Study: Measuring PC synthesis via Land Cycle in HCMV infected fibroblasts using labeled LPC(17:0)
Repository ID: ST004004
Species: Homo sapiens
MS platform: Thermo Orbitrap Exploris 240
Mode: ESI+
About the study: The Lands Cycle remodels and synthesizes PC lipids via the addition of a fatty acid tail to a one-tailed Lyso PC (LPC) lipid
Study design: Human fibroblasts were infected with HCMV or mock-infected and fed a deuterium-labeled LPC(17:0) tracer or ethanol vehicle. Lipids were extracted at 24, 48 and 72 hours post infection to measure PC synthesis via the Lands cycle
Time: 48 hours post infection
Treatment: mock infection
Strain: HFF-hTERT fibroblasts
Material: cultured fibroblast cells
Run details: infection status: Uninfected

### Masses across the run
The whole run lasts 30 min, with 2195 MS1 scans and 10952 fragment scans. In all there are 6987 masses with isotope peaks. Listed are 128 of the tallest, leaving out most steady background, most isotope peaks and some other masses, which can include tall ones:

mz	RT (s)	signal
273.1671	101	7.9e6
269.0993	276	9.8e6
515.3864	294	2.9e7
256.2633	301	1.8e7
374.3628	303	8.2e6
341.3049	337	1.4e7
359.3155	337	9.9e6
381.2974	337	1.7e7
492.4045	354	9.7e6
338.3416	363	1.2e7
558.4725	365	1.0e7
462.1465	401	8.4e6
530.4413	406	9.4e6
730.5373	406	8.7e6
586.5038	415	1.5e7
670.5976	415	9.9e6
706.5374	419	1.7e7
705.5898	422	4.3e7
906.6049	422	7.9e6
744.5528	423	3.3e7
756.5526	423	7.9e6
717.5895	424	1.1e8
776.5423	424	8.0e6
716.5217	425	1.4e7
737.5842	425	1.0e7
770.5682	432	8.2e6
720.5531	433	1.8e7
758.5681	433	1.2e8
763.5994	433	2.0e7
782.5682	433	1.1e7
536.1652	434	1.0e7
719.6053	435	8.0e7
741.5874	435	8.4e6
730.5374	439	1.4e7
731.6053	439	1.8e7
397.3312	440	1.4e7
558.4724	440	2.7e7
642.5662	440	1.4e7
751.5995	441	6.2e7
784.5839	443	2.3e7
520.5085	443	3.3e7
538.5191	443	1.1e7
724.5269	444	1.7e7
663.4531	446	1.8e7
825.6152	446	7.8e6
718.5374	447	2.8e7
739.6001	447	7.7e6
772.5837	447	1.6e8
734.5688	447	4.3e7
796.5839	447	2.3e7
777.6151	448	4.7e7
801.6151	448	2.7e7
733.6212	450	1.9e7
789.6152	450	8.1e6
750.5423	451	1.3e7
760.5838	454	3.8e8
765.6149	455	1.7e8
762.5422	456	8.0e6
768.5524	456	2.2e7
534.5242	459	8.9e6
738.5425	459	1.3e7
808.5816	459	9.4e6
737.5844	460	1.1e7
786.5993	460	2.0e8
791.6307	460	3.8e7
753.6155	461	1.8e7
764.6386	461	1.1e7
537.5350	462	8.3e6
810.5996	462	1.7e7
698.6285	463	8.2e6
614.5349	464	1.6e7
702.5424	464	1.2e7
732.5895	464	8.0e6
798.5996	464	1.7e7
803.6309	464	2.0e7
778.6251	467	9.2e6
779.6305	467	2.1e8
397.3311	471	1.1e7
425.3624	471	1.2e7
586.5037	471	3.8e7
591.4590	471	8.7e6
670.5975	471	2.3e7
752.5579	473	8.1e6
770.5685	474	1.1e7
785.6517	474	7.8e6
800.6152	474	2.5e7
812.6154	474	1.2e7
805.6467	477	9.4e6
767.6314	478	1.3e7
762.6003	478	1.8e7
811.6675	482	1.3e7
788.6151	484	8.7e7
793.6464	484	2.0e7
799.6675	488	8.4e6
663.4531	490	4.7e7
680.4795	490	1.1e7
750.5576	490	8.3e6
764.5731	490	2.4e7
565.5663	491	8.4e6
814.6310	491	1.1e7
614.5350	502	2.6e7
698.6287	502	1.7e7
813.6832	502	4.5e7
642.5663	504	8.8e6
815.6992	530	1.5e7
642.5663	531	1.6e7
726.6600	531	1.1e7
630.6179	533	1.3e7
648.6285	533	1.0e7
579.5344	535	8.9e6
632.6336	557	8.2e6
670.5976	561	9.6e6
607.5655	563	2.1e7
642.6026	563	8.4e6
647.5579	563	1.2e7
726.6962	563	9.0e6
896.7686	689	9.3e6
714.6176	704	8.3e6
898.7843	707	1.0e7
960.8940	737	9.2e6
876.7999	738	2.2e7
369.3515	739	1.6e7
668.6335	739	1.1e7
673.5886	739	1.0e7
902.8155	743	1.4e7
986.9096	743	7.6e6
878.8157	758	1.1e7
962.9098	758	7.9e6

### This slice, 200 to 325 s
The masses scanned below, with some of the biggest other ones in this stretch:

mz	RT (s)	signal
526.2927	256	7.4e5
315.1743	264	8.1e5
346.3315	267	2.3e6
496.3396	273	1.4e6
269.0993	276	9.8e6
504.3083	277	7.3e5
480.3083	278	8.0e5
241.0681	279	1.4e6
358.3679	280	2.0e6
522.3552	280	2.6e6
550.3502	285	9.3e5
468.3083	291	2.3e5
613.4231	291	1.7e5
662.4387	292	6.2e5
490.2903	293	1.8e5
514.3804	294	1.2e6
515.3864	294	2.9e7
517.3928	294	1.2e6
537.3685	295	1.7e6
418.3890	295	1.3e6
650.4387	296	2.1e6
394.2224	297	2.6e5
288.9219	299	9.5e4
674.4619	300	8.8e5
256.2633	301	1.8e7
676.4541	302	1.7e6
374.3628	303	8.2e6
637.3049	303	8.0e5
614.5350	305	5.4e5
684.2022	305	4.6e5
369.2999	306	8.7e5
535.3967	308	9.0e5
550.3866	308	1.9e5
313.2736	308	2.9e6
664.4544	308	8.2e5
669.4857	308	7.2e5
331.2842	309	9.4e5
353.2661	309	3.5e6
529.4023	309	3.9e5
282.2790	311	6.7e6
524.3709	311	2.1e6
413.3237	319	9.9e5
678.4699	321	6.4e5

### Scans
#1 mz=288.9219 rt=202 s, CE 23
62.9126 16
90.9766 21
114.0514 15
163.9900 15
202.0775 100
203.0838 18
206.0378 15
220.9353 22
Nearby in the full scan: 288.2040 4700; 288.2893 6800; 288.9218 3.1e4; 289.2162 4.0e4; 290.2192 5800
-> Reads as inorganic or metal-containing ion. A better scan would help confirm this. (p = 0.78) The spectrum may be mixed.

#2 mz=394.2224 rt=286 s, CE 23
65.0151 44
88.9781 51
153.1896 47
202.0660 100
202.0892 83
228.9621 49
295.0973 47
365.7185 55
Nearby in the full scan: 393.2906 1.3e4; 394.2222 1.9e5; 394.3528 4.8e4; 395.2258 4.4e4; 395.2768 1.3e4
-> Ion formula probably C21H32NO6+. A better scan would help confirm this. Much of the strong signal is not assigned to this ion.

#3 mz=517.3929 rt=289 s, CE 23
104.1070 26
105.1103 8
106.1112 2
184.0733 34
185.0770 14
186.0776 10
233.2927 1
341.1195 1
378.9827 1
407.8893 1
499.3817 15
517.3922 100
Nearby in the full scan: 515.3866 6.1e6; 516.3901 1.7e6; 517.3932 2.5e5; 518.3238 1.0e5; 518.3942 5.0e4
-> Losses from the precursor: H2O to 499.3817.

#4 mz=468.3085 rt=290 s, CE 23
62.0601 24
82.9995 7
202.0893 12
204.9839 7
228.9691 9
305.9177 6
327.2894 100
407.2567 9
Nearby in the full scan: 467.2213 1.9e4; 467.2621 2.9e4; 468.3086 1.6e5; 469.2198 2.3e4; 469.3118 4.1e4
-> Lipid: LPE 17:0 (C22H46NO7P, [M+H]+). Branching and the place of the chain on the backbone are not determined.
Peaks:
  407.2567 C20H40O6P+
  327.2894 C20H39O3+
  62.0601 C2H8NO+

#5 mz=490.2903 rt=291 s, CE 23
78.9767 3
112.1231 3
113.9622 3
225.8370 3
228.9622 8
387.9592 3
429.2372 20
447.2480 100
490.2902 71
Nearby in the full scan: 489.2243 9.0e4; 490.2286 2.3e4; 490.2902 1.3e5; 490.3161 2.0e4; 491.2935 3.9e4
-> Appears at about the same time as scan 4, and the two masses fit one molecule, C22H46NO7P, as [M+H]+ there and [M+Na]+ here. Tentatively the lipid LPE 17:0 (C22H46NO7P, [M+Na]+). (p = 0.54).
Peaks:
  490.2902 C22H46NNaO7P+ (precursor)
  447.2480 C20H41NaO7P+
  429.2372 C20H39NaO6P+

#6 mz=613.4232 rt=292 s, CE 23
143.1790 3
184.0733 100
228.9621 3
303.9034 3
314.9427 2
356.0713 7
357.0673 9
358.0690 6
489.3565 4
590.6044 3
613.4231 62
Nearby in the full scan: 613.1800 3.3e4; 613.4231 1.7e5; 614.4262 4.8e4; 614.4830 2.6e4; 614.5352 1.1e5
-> Ranked ion formulas (unconfirmed): C34H62O7P+ 0.31.

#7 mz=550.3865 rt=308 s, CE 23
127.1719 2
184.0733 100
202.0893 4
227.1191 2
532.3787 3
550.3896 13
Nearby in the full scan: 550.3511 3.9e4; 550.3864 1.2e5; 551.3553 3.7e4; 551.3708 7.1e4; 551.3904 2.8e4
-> Likely formula C28H56NO7P ([M+H]+, ion C28H57NO7P+). (p = 0.72).
Peaks:
  550.3896 C28H57NO7P+ (precursor)
  184.0733 C5H15NO4P+

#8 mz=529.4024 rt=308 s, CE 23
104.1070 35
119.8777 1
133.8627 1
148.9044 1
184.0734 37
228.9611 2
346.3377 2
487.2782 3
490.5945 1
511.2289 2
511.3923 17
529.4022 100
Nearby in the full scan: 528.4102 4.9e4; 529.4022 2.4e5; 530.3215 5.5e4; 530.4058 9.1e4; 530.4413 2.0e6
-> Losses from the precursor: H2O to 511.3923. Ranked ion formulas (unconfirmed): C29H57N2O4S+ 0.74. The first would be C29H56N2O4S as [M+H]+. If C29H57N2O4S+: fragments: 511.3923 C29H55N2O3S+, 104.1070 C5H14NO+.

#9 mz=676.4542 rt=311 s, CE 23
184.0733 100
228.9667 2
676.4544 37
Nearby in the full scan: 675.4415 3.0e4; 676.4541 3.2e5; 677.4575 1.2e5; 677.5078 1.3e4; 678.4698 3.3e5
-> The ion is C35H67NO9P+. A better scan would help confirm this. (p = 0.96).
Peaks:
  676.4544 C35H67NO9P+ (precursor)
  184.0733 C5H15NO4P+

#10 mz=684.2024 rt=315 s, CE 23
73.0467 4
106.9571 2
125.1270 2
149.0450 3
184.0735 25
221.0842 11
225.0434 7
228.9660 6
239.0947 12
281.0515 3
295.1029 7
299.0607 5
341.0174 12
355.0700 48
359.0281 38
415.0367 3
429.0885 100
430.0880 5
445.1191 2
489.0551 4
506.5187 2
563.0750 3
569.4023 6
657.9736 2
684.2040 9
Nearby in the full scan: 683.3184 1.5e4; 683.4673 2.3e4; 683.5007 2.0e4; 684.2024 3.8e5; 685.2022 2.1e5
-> Reads as siloxane background ion. (p = 0.95)

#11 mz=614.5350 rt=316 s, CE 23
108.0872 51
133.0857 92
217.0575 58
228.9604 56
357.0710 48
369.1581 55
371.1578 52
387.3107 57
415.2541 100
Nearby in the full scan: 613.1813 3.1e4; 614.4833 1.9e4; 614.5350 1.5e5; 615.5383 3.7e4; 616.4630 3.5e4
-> The ion is C36H72NO6+. A better scan would help confirm this. Much of the strong signal is not assigned to this ion.

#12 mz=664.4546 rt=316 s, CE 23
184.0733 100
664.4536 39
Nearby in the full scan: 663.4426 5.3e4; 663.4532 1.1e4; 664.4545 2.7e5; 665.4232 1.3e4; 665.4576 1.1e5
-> Ion formula probably C34H67NO9P+. (p = 0.52).
Peaks:
  664.4536 C34H67NO9P+ (precursor)
  184.0733 C5H15NO4P+

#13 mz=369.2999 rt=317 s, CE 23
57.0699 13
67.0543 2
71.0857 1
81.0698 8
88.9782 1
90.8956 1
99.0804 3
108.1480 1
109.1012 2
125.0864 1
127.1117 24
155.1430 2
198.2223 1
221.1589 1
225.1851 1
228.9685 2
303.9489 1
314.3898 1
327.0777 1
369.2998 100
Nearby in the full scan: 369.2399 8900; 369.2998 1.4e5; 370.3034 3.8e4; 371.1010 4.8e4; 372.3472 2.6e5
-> Ion formula probably C22H41O4+.
Peaks:
  369.2998 C22H41O4+ (precursor)
  225.1851 C14H25O2+
  155.1430 C10H19O+
  127.1117 C8H15O+
  109.1012 C8H13+
  99.0804 C6H11O+
  81.0698 C6H9+
  71.0857 C5H11+
  67.0543 C5H7+
  57.0699 C4H9+

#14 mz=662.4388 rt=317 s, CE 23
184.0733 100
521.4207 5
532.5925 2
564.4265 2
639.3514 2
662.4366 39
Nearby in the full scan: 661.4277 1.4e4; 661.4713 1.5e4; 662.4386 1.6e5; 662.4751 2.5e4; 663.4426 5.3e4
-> Ion formula probably C34H65NO9P+. (p = 0.72).
Peaks:
  662.4366 C34H65NO9P+ (precursor)
  521.4207 C32H57O5+
  184.0733 C5H15NO4P+

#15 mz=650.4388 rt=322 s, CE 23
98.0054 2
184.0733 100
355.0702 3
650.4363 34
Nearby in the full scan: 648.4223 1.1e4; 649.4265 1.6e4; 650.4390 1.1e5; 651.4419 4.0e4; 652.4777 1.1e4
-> Tentatively the lipid PC 25:1;O (C33H64NO9P, [M+H]+). (p = 0.52).
Peaks:
  650.4363 C33H65NO9P+ (precursor)
  184.0733 C5H15NO4P+

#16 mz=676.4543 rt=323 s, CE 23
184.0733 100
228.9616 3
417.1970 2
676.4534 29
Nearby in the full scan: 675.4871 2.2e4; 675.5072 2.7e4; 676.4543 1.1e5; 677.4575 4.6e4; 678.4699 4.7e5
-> Ion formula probably C35H67NO9P+. (p = 0.82).
Peaks:
  676.4534 C35H67NO9P+ (precursor)
  184.0733 C5H15NO4P+

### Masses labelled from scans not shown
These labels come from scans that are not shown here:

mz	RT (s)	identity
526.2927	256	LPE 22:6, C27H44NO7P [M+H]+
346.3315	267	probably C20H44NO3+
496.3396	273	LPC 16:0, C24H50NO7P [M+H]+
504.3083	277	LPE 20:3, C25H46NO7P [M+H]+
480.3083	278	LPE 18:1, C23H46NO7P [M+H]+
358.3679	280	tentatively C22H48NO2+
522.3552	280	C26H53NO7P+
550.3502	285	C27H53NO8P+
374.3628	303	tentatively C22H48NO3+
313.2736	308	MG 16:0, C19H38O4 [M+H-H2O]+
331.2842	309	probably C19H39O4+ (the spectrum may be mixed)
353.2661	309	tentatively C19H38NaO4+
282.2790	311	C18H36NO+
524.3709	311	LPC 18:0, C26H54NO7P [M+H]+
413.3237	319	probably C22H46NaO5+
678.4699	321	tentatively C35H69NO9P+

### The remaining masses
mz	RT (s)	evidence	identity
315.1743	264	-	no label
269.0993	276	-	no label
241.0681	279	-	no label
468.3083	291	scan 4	LPE 17:0, C22H46NO7P [M+H]+
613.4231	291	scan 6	no label
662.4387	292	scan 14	tentatively C34H65NO9P+
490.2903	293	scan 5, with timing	probably [M+Na]+ of the molecule that gives 468.3083 (LPE 17:0)
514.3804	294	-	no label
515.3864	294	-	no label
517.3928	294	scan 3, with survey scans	probably an isotope peak of 515.3864
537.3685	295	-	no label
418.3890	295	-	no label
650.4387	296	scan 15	tentatively PC 25:1;O, C33H64NO9P [M+H]+
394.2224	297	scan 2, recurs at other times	tentatively C21H32NO6+ (the spectrum may be mixed) (perhaps background, or a peak's tail)
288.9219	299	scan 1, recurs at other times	probably an inorganic or metal-containing ion (perhaps background, or a peak's tail)
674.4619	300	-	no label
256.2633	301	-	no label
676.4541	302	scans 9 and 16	probably C35H67NO9P+
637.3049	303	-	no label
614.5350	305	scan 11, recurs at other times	probably C36H72NO6+ (the spectrum may be mixed) (perhaps background, or a peak's tail)
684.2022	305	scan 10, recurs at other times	probably a siloxane background ion (perhaps background, or a peak's tail)
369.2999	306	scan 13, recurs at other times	tentatively C22H41O4+ (perhaps background, or a peak's tail)
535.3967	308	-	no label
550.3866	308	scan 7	probably C28H56NO7P [M+H]+
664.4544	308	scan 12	tentatively C34H67NO9P+
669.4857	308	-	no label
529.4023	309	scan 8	no label

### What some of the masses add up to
- At 291 s, 2 masses probably come from one molecule, LPE 17:0 (C22H46NO7P): 468.3083 [M+H]+ and 490.2903 [M+Na]+.